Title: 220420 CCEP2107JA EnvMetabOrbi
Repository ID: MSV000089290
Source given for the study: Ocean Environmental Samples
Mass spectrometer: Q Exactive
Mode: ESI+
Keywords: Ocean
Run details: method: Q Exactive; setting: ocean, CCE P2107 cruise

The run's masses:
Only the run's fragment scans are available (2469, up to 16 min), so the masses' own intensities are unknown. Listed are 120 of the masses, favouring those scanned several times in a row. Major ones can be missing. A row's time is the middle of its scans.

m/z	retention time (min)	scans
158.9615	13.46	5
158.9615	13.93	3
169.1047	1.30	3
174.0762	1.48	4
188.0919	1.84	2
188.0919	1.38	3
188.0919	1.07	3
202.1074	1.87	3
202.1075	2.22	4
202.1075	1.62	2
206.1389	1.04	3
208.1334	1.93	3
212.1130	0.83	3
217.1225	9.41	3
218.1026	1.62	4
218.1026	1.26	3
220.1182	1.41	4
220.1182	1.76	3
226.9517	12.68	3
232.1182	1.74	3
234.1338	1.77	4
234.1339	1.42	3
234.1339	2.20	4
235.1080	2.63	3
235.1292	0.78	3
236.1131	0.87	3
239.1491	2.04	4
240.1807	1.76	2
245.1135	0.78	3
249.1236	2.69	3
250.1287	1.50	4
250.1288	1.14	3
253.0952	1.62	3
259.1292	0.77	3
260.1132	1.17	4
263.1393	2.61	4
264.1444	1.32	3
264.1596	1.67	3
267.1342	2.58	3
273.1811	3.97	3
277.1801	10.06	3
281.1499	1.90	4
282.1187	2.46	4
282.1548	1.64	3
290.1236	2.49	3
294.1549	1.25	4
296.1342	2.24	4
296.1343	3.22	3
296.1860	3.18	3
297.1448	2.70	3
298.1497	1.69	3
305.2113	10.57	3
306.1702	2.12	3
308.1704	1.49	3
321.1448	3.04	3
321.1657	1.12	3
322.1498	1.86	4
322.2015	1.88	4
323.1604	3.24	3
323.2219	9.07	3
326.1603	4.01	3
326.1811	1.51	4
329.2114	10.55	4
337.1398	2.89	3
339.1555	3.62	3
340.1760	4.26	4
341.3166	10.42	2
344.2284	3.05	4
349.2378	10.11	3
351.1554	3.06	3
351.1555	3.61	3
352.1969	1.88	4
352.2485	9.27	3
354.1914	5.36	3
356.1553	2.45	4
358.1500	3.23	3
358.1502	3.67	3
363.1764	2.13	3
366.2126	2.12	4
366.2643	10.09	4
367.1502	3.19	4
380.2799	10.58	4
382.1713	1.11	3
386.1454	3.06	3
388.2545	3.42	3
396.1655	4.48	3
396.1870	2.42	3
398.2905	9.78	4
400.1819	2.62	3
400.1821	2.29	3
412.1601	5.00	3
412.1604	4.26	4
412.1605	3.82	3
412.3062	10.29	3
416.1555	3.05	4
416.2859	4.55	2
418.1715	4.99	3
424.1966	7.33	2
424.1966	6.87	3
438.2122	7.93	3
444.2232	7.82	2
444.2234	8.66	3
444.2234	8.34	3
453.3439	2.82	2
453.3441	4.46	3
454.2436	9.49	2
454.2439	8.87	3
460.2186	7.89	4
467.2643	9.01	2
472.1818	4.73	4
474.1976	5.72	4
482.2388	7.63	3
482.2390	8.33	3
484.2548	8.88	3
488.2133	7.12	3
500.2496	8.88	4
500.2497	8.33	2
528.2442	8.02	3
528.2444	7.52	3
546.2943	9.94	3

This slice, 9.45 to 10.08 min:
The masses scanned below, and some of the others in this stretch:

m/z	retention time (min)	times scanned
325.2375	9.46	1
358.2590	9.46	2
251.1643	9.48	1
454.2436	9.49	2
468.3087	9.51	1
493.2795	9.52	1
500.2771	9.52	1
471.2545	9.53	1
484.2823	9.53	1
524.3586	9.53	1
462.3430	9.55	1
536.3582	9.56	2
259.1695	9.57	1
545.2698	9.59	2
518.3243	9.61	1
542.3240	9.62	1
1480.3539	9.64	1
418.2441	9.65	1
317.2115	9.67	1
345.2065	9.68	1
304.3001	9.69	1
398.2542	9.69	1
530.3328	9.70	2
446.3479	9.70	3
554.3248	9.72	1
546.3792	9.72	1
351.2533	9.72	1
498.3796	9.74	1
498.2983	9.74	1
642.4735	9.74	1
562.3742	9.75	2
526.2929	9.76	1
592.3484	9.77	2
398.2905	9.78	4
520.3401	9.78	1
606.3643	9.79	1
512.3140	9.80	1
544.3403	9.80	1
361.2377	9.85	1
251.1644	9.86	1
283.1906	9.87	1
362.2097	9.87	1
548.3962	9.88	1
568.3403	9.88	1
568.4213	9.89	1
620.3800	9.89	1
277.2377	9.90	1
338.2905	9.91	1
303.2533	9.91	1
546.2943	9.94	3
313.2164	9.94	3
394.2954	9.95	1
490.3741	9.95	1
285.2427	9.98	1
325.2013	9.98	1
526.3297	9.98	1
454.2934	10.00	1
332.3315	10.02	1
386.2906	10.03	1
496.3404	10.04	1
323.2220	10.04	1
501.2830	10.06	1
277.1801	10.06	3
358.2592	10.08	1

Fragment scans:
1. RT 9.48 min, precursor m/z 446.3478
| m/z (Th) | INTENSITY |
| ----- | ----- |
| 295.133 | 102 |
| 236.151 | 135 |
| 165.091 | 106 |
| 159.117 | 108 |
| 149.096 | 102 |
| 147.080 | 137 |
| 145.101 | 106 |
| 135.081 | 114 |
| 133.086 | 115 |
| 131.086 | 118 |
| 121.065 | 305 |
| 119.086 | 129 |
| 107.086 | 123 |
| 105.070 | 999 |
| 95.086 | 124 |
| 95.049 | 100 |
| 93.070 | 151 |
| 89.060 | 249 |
Ion formula probably C24H48NO6+. Confidence 0.66.
Peak assignments: 93.070: C7H9+; 95.049: C6H7O+; 95.086: C7H11+; 105.070: C8H9+; 107.086: C8H11+; 119.086: C9H11+; 121.065: C8H9O+; 131.086: C10H11+; 135.081: C9H11O+; 145.101: C11H13+; 147.080: C10H11O+; 149.096: C10H13O+; 159.117: C12H15+; 165.091: C10H13O2+

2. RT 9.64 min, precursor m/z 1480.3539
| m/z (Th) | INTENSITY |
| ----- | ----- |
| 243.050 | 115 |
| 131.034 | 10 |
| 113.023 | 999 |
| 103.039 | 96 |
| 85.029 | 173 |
By mass alone: 113.023 C5H5O3+, 103.039 C4H7O3+, 85.029 C4H5O2+.

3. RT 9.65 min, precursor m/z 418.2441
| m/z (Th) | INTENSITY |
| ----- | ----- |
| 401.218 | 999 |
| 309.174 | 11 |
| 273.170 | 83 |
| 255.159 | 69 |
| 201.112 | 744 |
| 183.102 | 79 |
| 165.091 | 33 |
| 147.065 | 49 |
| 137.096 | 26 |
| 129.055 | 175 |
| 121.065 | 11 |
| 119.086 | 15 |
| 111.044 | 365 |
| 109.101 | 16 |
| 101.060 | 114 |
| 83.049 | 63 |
Ion formula C20H36NO8+; adduct and structure open. Confidence 1.00.
Peak assignments: 83.049: C5H7O+; 101.060: C5H9O2+; 111.044: C6H7O2+; 129.055: C6H9O3+; 147.065: C6H11O4+; 183.102: C10H15O3+; 201.112: C10H17O4+; 255.159: C14H23O4+ (C6H13NO4 lost); 273.170: C14H25O5+ (C6H11NO3 lost); 401.218: C20H33O8+ (NH3 lost)

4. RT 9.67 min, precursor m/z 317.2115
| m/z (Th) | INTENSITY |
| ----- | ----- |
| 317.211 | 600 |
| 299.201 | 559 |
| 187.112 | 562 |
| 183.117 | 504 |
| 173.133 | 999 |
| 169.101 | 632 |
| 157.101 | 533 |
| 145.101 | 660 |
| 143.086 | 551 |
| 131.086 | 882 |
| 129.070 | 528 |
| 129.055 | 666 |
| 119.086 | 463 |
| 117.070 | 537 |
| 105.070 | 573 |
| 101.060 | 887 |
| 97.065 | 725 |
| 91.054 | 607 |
Ion formula C20H29O3+; adduct and structure open. Confidence 1.00.
Peak assignments: 91.054: C7H7+; 97.065: C6H9O+; 101.060: C5H9O2+; 105.070: C8H9+; 117.070: C9H9+; 119.086: C9H11+ (C11H18O3 lost); 129.055: C6H9O3+ (C14H20 lost); 129.070: C10H9+ (C10H20O3 lost); 131.086: C10H11+ (C10H18O3 lost); 143.086: C11H11+ (C9H18O3 lost); 145.101: C11H13+ (C9H16O3 lost); 157.101: C12H13+ (C8H16O3 lost); 169.101: C13H13+ (C7H16O3 lost); 173.133: C13H17+ (C7H12O3 lost); 183.117: C14H15+ (C6H14O3 lost); 187.112: C13H15O+ (C7H14O2 lost); 299.201: C20H27O2+ (H2O lost); 317.211: C20H29O3+ (precursor)

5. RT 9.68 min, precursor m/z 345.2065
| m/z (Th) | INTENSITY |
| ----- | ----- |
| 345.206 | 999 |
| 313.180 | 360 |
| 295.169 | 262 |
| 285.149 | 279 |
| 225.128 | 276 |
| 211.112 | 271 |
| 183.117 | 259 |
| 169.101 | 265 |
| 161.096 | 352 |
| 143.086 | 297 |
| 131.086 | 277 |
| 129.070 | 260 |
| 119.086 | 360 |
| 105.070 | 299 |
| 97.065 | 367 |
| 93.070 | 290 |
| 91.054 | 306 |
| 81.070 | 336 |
Ion formula C21H29O4+; adduct and structure open. Confidence 1.00.
Peak assignments: 81.070: C6H9+; 91.054: C7H7+; 93.070: C7H9+; 97.065: C6H9O+; 105.070: C8H9+; 119.086: C9H11+; 129.070: C10H9+; 131.086: C10H11+; 143.086: C11H11+; 161.096: C11H13O+ (C10H16O3 lost); 169.101: C13H13+ (C8H16O4 lost); 183.117: C14H15+ (C7H14O4 lost); 211.112: C15H15O+ (C6H14O3 lost); 225.128: C16H17O+ (C5H12O3 lost); 285.149: C18H21O3+ (C3H8O lost); 295.169: C20H23O2+; 313.180: C20H25O3+ (CH4O lost); 345.206: C21H29O4+ (precursor)

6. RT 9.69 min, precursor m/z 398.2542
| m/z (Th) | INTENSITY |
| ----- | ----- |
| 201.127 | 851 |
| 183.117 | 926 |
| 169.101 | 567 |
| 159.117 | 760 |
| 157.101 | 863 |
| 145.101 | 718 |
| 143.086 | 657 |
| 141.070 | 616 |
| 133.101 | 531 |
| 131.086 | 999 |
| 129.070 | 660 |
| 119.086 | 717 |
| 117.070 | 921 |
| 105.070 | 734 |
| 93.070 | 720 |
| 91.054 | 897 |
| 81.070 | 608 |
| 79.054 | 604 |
Ion formula C21H36NO6+; adduct and structure open. Confidence 0.98.
Peak assignments: 79.054: C6H7+; 81.070: C6H9+; 91.054: C7H7+; 93.070: C7H9+; 105.070: C8H9+; 117.070: C9H9+; 119.086: C9H11+; 129.070: C10H9+; 131.086: C10H11+; 133.101: C10H13+; 141.070: C11H9+; 143.086: C11H11+; 145.101: C11H13+; 157.101: C12H13+; 159.117: C12H15+; 169.101: C13H13+; 183.117: C14H15+; 201.127: C14H17O+

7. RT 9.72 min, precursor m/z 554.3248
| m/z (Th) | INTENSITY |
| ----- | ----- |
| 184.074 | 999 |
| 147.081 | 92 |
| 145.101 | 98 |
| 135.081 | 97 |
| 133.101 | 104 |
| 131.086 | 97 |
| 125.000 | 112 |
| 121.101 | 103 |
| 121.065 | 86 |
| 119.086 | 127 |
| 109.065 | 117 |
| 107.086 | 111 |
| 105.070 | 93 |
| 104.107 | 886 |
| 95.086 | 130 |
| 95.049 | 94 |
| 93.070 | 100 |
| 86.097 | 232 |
Level 3: LPC 21:6 | C29H48NO7P | [M+H]+.
Peak assignments: 86.097: C5H12N+; 93.070: C7H9+; 95.049: C6H7O+; 95.086: C7H11+; 104.107: C5H14NO+; 105.070: C8H9+; 107.086: C8H11+; 109.065: C7H9O+; 119.086: C9H11+; 121.065: C8H9O+; 121.101: C9H13+; 125.000: C2H6O4P+; 131.086: C10H11+; 133.101: C10H13+; 135.081: C9H11O+; 145.101: C11H13+; 147.081: C10H11O+; 184.074: C5H15NO4P+

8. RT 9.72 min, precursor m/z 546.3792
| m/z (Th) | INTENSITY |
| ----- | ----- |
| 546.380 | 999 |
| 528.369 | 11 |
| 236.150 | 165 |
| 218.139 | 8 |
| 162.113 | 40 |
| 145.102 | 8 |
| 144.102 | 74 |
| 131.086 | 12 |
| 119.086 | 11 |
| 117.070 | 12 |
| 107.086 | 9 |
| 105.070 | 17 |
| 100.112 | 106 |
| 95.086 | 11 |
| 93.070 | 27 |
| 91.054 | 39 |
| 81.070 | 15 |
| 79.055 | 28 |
Level 3: LDGTS 22:6 | C32H51NO6 | [M+H]+. Double-bond position and branching are not determined.
Peak assignments: 79.055: C6H7+; 81.070: C6H9+; 91.054: C7H7+; 93.070: C7H9+; 95.086: C7H11+; 100.112: C6H14N+; 105.070: C8H9+; 107.086: C8H11+; 117.070: C9H9+; 119.086: C9H11+; 131.086: C10H11+; 144.102: C7H14NO2+; 145.102: C11H13+; 162.113: C7H16NO3+; 218.139: C10H20NO4+; 236.150: C10H22NO5+; 528.369: C32H50NO5+ (H2O lost); 546.380: C32H52NO6+ (precursor)

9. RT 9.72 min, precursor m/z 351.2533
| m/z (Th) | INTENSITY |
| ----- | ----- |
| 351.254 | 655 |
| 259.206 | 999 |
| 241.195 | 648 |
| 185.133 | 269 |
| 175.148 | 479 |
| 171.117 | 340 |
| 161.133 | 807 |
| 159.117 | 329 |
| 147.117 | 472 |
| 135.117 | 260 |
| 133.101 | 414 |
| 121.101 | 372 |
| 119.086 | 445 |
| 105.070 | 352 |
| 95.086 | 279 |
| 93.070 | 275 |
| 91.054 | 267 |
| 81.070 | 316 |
Ion formula C21H35O4+; adduct and structure open. Confidence 1.00.
Peak assignments: 81.070: C6H9+; 91.054: C7H7+; 93.070: C7H9+; 95.086: C7H11+; 105.070: C8H9+; 119.086: C9H11+; 121.101: C9H13+; 133.101: C10H13+; 135.117: C10H15+; 147.117: C11H15+; 159.117: C12H15+ (C9H20O4 lost); 161.133: C12H17+ (C9H18O4 lost); 171.117: C13H15+; 175.148: C13H19+ (C8H16O4 lost); 185.133: C14H17+; 241.195: C18H25+; 259.206: C18H27O+ (C3H8O3 lost); 351.254: C21H35O4+ (precursor)

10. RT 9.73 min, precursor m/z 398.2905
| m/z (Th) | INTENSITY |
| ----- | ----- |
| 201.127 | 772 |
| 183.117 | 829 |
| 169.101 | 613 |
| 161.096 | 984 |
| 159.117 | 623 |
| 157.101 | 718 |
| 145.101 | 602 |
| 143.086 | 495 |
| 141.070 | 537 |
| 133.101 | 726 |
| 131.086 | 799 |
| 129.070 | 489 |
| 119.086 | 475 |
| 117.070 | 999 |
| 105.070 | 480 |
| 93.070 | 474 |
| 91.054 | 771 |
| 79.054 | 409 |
Ion formula C22H40NO5+; adduct and structure open. Confidence 1.00.
Peak assignments: 79.054: C6H7+; 91.054: C7H7+; 93.070: C7H9+; 105.070: C8H9+; 117.070: C9H9+; 119.086: C9H11+; 129.070: C10H9+; 131.086: C10H11+; 133.101: C10H13+; 141.070: C11H9+; 143.086: C11H11+; 145.101: C11H13+; 157.101: C12H13+; 159.117: C12H15+; 161.096: C11H13O+; 169.101: C13H13+; 183.117: C14H15+; 201.127: C14H17O+

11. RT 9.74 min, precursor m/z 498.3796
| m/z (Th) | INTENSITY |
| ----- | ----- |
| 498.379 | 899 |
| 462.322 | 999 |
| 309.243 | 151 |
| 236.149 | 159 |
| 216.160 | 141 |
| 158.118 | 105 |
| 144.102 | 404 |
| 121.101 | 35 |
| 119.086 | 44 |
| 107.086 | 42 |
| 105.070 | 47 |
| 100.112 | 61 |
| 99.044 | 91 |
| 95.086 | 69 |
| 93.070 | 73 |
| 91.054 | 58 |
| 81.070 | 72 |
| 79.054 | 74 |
LDGTS 18:2, C28H51NO6, [M+H]+; lyso-DGTS or lyso-DGTA betaine lipid by its class-specific fragments.
Peak assignments: 79.054: C6H7+; 81.070: C6H9+; 91.054: C7H7+; 93.070: C7H9+; 95.086: C7H11+; 99.044: C5H7O2+; 100.112: C6H14N+; 105.070: C8H9+; 107.086: C8H11+; 119.086: C9H11+; 144.102: C7H14NO2+; 158.118: C8H16NO2+; 216.160: C11H22NO3+; 236.149: C10H22NO5+; 309.243: C19H33O3+ (C9H19NO3 lost); 498.379: C28H52NO6+ (precursor)

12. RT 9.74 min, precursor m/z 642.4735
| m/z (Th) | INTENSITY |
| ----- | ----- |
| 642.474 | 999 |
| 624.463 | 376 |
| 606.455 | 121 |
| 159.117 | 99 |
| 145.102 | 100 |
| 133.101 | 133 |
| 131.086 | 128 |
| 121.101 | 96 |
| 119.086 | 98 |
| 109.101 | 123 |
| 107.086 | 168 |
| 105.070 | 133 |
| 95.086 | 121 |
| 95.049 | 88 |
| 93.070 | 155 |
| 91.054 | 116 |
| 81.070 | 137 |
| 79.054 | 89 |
Ion formula C39H64NO6+; adduct and structure open. Confidence 0.97.
Peak assignments: 79.054: C6H7+; 81.070: C6H9+; 91.054: C7H7+; 93.070: C7H9+; 95.049: C6H7O+; 95.086: C7H11+; 105.070: C8H9+; 107.086: C8H11+; 109.101: C8H13+; 119.086: C9H11+; 121.101: C9H13+; 131.086: C10H11+; 133.101: C10H13+; 145.102: C11H13+; 159.117: C12H15+; 624.463: C39H62NO5+ (H2O lost); 642.474: C39H64NO6+ (precursor)

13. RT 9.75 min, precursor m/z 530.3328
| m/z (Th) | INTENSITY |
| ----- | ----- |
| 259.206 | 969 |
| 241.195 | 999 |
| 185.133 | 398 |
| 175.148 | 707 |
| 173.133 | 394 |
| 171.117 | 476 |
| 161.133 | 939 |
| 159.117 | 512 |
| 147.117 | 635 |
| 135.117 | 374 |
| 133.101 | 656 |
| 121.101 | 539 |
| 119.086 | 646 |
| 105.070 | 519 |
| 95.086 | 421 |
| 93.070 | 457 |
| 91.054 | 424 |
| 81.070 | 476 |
Ion C27H48NO9+, likely [M+NH4]+ of C27H44O9; structure open. Confidence 0.97.
Peak assignments: 81.070: C6H9+; 91.054: C7H7+; 93.070: C7H9+; 95.086: C7H11+; 105.070: C8H9+; 119.086: C9H11+; 121.101: C9H13+; 133.101: C10H13+; 135.117: C10H15+; 147.117: C11H15+; 159.117: C12H15+; 161.133: C12H17+; 171.117: C13H15+; 173.133: C13H17+; 175.148: C13H19+; 185.133: C14H17+; 241.195: C18H25+; 259.206: C18H27O+

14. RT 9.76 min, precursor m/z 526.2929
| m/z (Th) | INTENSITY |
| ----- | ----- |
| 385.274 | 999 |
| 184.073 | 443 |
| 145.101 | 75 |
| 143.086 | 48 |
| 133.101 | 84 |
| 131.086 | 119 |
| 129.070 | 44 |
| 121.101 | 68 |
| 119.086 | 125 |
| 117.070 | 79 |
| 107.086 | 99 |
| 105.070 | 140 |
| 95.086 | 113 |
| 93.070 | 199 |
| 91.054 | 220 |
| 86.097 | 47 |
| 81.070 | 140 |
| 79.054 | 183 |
Ion formula C27H45NO7P+; adduct and structure open. Confidence 0.99. Likely class: Glycerophospholipids.
Peak assignments: 79.054: C6H7+; 81.070: C6H9+; 86.097: C5H12N+; 91.054: C7H7+; 93.070: C7H9+; 95.086: C7H11+; 105.070: C8H9+; 107.086: C8H11+; 117.070: C9H9+; 119.086: C9H11+; 121.101: C9H13+; 129.070: C10H9+; 131.086: C10H11+; 133.101: C10H13+; 143.086: C11H11+; 145.101: C11H13+; 184.073: C5H15NO4P+; 385.274: C25H37O3+ (C2H8NO4P lost)

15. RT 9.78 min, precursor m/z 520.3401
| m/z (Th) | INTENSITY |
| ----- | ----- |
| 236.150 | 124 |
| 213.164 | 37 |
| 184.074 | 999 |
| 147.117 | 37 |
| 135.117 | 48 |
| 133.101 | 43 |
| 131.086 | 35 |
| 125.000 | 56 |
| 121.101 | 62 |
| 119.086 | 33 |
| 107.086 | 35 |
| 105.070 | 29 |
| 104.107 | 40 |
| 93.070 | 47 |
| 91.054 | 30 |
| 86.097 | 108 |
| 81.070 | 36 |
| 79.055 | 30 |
Fragments are those of a lysophosphatidylcholine. Mass fits LPC 18:2, C26H50NO7P, as [M+H]+. Double-bond position and branching are not determined.
Peak assignments: 86.097: C5H12N+; 93.070: C7H9+; 121.101: C9H13+; 125.000: C2H6O4P+; 133.101: C10H13+; 135.117: C10H15+; 184.074: C5H15NO4P+

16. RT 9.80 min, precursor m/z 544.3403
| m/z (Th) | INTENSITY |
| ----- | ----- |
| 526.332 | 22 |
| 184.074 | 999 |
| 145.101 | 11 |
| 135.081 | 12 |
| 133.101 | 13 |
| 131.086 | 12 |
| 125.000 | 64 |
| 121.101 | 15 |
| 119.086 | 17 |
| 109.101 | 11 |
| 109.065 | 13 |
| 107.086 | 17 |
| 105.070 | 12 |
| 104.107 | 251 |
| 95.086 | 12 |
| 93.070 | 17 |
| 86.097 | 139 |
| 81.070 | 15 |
lysophosphatidylcholine; LPC 20:4; C28H50NO7P; [M+H]+.
Peak assignments: 86.097: C5H12N+; 104.107: C5H14NO+; 125.000: C2H6O4P+; 184.074: C5H15NO4P+

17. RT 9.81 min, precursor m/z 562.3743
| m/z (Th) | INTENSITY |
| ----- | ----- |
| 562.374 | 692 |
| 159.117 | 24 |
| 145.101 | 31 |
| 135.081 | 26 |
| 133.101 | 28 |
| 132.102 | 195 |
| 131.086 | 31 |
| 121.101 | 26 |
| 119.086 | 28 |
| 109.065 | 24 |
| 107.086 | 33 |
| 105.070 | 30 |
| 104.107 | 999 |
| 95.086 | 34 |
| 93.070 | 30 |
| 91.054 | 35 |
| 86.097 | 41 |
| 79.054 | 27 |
[M+H]+ of C32H51NO7; a weak lead is LDGCC 22:6, CCC=CCC=CCC=CCC=CCC=CCC=CCCC(=O)OCC(O)COC(OCC[N+](C)(C)C)C(=O)[O-] or something close to it. Confidence 0.64.
Peak assignments: 86.097: C5H12N+; 104.107: C5H14NO+; 132.102: C6H14NO2+; 562.374: C32H52NO7+ (precursor)

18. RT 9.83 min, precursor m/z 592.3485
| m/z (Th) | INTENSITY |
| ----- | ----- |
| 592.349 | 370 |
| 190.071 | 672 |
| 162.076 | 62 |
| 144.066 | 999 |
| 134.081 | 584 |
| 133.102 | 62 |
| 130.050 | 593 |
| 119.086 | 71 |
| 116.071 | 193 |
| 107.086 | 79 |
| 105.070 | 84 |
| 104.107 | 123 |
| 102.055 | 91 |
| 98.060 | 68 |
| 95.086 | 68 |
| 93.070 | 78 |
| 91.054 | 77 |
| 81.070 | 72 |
Ion formula probably C32H50NO9+. This scan alone may not settle the call. Confidence 0.74.
Peak assignments: 81.070: C6H9+; 91.054: C7H7+; 93.070: C7H9+; 95.086: C7H11+; 98.060: C5H8NO+; 102.055: C4H8NO2+; 104.107: C5H14NO+; 105.070: C8H9+; 107.086: C8H11+; 116.071: C5H10NO2+; 119.086: C9H11+; 130.050: C5H8NO3+; 133.102: C10H13+; 134.081: C5H12NO3+; 144.066: C6H10NO3+; 162.076: C6H12NO4+; 190.071: C7H12NO5+; 592.349: C32H50NO9+ (precursor)

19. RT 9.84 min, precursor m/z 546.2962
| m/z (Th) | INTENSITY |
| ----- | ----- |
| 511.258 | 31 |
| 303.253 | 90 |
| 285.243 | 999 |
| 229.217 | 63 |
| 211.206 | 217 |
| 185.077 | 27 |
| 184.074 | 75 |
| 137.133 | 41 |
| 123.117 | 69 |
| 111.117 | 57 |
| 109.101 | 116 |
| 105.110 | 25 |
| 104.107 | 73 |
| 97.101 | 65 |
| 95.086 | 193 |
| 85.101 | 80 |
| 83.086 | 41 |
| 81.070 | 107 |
Tentatively the lipid SQMG 14:0 (C23H44O11S, [M+NH4]+). Confidence 0.66.
Peak assignments: 81.070: C6H9+; 83.086: C6H11+; 85.101: C6H13+; 95.086: C7H11+; 97.101: C7H13+; 109.101: C8H13+; 111.117: C8H15+; 123.117: C9H15+; 137.133: C10H17+; 211.206: C14H27O+; 229.217: C14H29O2+; 285.243: C17H33O3+; 303.253: C17H35O4+

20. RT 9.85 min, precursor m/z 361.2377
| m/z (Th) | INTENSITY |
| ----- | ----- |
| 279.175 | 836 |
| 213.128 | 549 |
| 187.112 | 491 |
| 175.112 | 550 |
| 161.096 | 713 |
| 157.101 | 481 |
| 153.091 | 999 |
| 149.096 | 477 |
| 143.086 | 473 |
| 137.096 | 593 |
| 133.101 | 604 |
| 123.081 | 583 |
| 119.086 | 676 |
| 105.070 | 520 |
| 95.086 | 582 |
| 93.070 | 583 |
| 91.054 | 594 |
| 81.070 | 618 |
Ion C22H33O4+, likely [M+H]+ of C22H32O4; structure open. Confidence 0.76.
Peak assignments: 81.070: C6H9+; 91.054: C7H7+; 93.070: C7H9+; 95.086: C7H11+; 105.070: C8H9+; 119.086: C9H11+; 123.081: C8H11O+; 133.101: C10H13+; 137.096: C9H13O+; 143.086: C11H11+; 149.096: C10H13O+; 153.091: C9H13O2+; 157.101: C12H13+; 161.096: C11H13O+; 175.112: C12H15O+ (C10H18O3 lost); 187.112: C13H15O+ (C9H18O3 lost); 213.128: C15H17O+ (C7H16O3 lost); 279.175: C20H23O+

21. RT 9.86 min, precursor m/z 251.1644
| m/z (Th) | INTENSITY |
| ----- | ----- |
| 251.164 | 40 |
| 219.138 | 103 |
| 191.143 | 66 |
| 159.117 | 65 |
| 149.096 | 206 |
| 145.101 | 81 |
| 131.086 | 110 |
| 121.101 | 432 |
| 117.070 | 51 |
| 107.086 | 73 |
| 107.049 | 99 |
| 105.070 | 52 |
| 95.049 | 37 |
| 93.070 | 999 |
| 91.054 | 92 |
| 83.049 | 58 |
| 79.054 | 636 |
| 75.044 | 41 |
Ion formula C15H23O3+; adduct and structure open. Confidence 1.00.
Peak assignments: 75.044: C3H7O2+ (C12H16O lost); 79.054: C6H7+ (C9H16O3 lost); 83.049: C5H7O+ (C10H16O2 lost); 91.054: C7H7+ (C8H16O3 lost); 93.070: C7H9+ (C8H14O3 lost); 105.070: C8H9+ (C7H14O3 lost); 107.049: C7H7O+ (C8H16O2 lost); 107.086: C8H11+ (C7H12O3 lost); 117.070: C9H9+ (C6H14O3 lost); 121.101: C9H13+ (C6H10O3 lost); 131.086: C10H11+ (C5H12O3 lost); 145.101: C11H13+ (C4H10O3 lost); 149.096: C10H13O+ (C5H10O2 lost); 159.117: C12H15+ (C3H8O3 lost); 191.143: C13H19O+ (C2H4O2 lost); 219.138: C14H19O2+ (CH4O lost); 251.164: C15H23O3+ (precursor)

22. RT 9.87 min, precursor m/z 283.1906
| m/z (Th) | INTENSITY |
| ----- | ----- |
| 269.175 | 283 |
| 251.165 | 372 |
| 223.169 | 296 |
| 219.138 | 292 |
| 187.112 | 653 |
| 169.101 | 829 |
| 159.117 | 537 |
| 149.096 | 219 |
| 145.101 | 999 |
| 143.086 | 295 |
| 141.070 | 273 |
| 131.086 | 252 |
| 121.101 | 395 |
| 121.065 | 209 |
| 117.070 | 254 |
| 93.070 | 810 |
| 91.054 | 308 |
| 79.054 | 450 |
Ion C16H27O4+, likely [M+H]+ of C16H26O4; structure open. Confidence 0.78.
Peak assignments: 79.054: C6H7+; 91.054: C7H7+ (C9H20O4 lost); 93.070: C7H9+ (C9H18O4 lost); 117.070: C9H9+; 121.065: C8H9O+ (C8H18O3 lost); 121.101: C9H13+ (C7H14O4 lost); 131.086: C10H11+; 141.070: C11H9+; 143.086: C11H11+; 145.101: C11H13+; 149.096: C10H13O+ (C6H14O3 lost); 169.101: C13H13+; 187.112: C13H15O+; 219.138: C14H19O2+; 223.169: C14H23O2+ (C2H4O2 lost); 251.165: C15H23O3+ (CH4O lost); 269.175: C15H25O4+ (CH2 lost)

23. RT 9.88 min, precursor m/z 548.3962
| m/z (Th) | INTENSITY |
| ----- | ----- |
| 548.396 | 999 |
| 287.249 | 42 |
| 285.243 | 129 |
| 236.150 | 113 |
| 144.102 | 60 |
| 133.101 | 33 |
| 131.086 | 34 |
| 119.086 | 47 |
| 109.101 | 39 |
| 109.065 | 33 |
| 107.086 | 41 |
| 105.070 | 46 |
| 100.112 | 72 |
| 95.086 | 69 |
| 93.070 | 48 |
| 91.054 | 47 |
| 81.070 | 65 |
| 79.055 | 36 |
[M+H]+ of LDGTS 22:5, C32H53NO6 (rule-based lipid annotation).
Peak assignments: 79.055: C6H7+; 81.070: C6H9+; 91.054: C7H7+; 93.070: C7H9+; 95.086: C7H11+; 100.112: C6H14N+; 105.070: C8H9+; 107.086: C8H11+; 109.065: C7H9O+; 109.101: C8H13+; 119.086: C9H11+; 131.086: C10H11+; 133.101: C10H13+; 144.102: C7H14NO2+; 236.150: C10H22NO5+; 285.243: C17H33O3+; 548.396: C32H54NO6+ (precursor)

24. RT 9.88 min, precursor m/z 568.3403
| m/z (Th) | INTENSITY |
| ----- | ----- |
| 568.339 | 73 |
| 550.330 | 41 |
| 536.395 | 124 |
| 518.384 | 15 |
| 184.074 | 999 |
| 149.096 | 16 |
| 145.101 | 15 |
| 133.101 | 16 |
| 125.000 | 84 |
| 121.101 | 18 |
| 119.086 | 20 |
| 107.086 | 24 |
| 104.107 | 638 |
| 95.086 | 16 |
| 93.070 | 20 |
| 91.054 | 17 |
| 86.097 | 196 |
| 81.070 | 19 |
Fragments are those of a lysophosphatidylcholine. Mass fits LPC 22:6, C30H50NO7P, as [M+H]+. The chain is known only by its carbons and double bonds.
Peak assignments: 86.097: C5H12N+; 104.107: C5H14NO+; 125.000: C2H6O4P+; 184.074: C5H15NO4P+; 550.330: C30H49NO6P+ (H2O lost); 568.339: C30H51NO7P+ (precursor)

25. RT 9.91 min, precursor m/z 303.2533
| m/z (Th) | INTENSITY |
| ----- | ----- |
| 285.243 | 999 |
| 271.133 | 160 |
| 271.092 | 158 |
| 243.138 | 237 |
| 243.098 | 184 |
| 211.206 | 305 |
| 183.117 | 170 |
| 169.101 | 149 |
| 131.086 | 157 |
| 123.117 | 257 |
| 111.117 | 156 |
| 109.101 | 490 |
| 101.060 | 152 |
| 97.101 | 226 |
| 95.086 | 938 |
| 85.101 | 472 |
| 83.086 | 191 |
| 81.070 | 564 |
Tentatively the lipid MG 14:0 (C17H34O4, [M+H]+). Confidence 0.62.
Peak assignments: 81.070: C6H9+; 83.086: C6H11+; 85.101: C6H13+; 95.086: C7H11+; 97.101: C7H13+; 101.060: C5H9O2+; 109.101: C8H13+; 111.117: C8H15+ (C9H20O4 lost); 123.117: C9H15+; 131.086: C10H11+; 211.206: C14H27O+ (C3H8O3 lost); 285.243: C17H33O3+ (H2O lost)

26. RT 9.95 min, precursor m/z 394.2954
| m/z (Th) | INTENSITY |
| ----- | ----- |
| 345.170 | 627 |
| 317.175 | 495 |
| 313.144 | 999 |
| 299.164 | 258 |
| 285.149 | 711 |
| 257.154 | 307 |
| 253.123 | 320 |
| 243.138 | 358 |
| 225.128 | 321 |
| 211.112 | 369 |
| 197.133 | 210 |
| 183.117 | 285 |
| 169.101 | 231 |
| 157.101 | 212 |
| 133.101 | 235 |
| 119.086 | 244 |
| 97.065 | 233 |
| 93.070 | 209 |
Ion formula probably C23H40NO4+. Much of the strong signal is not assigned to this ion.

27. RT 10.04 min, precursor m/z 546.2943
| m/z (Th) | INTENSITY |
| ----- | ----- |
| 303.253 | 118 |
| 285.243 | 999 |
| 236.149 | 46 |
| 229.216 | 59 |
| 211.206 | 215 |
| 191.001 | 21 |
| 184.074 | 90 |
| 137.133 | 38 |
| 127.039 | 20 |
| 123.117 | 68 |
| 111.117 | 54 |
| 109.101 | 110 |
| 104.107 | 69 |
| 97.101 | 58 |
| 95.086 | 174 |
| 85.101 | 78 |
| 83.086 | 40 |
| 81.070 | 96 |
Tentatively the lipid SQMG 14:0 (C23H44O11S, [M+NH4]+). Confidence 0.66.
Peak assignments: 81.070: C6H9+; 83.086: C6H11+; 85.101: C6H13+; 95.086: C7H11+; 97.101: C7H13+; 109.101: C8H13+; 111.117: C8H15+; 123.117: C9H15+; 211.206: C14H27O+; 229.216: C14H29O2+; 236.149: C10H22NO5+; 285.243: C17H33O3+; 303.253: C17H35O4+

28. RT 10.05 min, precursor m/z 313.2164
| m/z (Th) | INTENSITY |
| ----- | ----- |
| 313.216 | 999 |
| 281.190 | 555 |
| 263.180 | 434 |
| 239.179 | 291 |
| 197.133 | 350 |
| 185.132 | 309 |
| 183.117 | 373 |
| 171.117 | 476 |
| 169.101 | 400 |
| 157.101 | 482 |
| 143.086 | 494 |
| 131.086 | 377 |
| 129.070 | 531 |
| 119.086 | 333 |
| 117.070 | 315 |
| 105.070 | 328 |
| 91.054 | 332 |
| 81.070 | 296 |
Ion formula C21H29O2+; adduct and structure open. Confidence 1.00.
Peak assignments: 81.070: C6H9+; 91.054: C7H7+; 105.070: C8H9+; 117.070: C9H9+ (C12H20O2 lost); 119.086: C9H11+ (C12H18O2 lost); 129.070: C10H9+ (C11H20O2 lost); 131.086: C10H11+ (C11H18O2 lost); 143.086: C11H11+ (C10H18O2 lost); 157.101: C12H13+ (C9H16O2 lost); 169.101: C13H13+ (C8H16O2 lost); 171.117: C13H15+ (C8H14O2 lost); 183.117: C14H15+ (C7H14O2 lost); 185.132: C14H17+ (C7H12O2 lost); 197.133: C15H17+ (C6H12O2 lost); 239.179: C18H23+ (C3H6O2 lost); 263.180: C20H23+; 281.190: C20H25O+ (CH4O lost); 313.216: C21H29O2+ (precursor)

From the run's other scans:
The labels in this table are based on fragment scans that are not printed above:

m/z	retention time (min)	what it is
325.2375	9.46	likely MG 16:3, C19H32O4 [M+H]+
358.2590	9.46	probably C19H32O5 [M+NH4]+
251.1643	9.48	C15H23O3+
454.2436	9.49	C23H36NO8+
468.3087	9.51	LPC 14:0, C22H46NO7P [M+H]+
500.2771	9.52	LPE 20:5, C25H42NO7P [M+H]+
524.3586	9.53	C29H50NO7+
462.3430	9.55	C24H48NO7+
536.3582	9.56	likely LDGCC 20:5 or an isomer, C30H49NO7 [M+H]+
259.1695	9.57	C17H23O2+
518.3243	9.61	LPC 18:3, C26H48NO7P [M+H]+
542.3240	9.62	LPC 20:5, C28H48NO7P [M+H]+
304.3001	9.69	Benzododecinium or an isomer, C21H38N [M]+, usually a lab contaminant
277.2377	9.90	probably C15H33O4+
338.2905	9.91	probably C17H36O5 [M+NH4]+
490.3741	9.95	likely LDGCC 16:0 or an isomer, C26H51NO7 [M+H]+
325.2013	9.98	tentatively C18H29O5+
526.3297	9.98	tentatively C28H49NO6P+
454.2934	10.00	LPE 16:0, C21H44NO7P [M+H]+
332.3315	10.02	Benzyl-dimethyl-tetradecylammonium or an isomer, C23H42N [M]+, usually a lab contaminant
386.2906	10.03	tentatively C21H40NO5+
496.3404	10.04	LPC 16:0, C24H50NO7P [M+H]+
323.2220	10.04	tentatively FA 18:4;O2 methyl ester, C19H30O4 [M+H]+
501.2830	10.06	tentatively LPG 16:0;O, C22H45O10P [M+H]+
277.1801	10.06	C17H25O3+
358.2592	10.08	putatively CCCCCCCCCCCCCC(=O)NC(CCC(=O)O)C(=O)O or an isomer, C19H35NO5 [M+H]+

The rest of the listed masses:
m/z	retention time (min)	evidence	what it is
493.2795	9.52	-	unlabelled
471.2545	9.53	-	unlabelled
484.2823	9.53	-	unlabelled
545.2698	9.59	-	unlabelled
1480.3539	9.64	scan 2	unlabelled
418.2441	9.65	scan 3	C20H36NO8+
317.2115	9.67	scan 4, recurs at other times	C20H29O3+ (perhaps background, or a peak's tail)
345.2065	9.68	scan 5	C21H29O4+
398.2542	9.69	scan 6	C21H36NO6+
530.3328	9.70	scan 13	probably C27H44O9 [M+NH4]+
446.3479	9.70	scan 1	tentatively C24H48NO6+
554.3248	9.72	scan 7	LPC 21:6, C29H48NO7P [M+H]+
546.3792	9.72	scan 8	LDGTS 22:6, C32H51NO6 [M+H]+
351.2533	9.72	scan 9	C21H35O4+
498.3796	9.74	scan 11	LDGTS 18:2, C28H51NO6 [M+H]+
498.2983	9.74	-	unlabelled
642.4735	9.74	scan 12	C39H64NO6+
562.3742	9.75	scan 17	tentatively LDGCC 22:6 or an isomer, C32H51NO7 [M+H]+
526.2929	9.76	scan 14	C27H45NO7P+
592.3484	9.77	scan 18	tentatively C32H50NO9+
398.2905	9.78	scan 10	C22H40NO5+
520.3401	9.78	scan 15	LPC 18:2, C26H50NO7P [M+H]+
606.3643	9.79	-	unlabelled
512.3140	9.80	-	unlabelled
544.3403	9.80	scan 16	LPC 20:4, C28H50NO7P [M+H]+
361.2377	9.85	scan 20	probably C22H32O4 [M+H]+
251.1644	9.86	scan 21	C15H23O3+
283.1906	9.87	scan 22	probably C16H26O4 [M+H]+
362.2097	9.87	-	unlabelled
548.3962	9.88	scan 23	LDGTS 22:5, C32H53NO6 [M+H]+
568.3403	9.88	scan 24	LPC 22:6, C30H50NO7P [M+H]+
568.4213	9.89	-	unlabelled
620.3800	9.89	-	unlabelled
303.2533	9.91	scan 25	tentatively MG 14:0, C17H34O4 [M+H]+
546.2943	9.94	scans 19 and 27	tentatively SQMG 14:0, C23H44O11S [M+NH4]+
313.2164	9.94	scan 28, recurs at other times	C21H29O2+ (perhaps background, or a peak's tail)
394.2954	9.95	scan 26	tentatively C23H40NO4+ (the spectrum may be mixed)
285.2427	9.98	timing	probably [M+H-H2O]+ of the molecule that gives 303.2533 (tentatively MG 14:0)

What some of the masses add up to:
- At 9.91 min, 2 masses probably come from one molecule, tentatively MG 14:0 (C17H34O4): 303.2533 [M+H]+ and 285.2427 [M+H-H2O]+.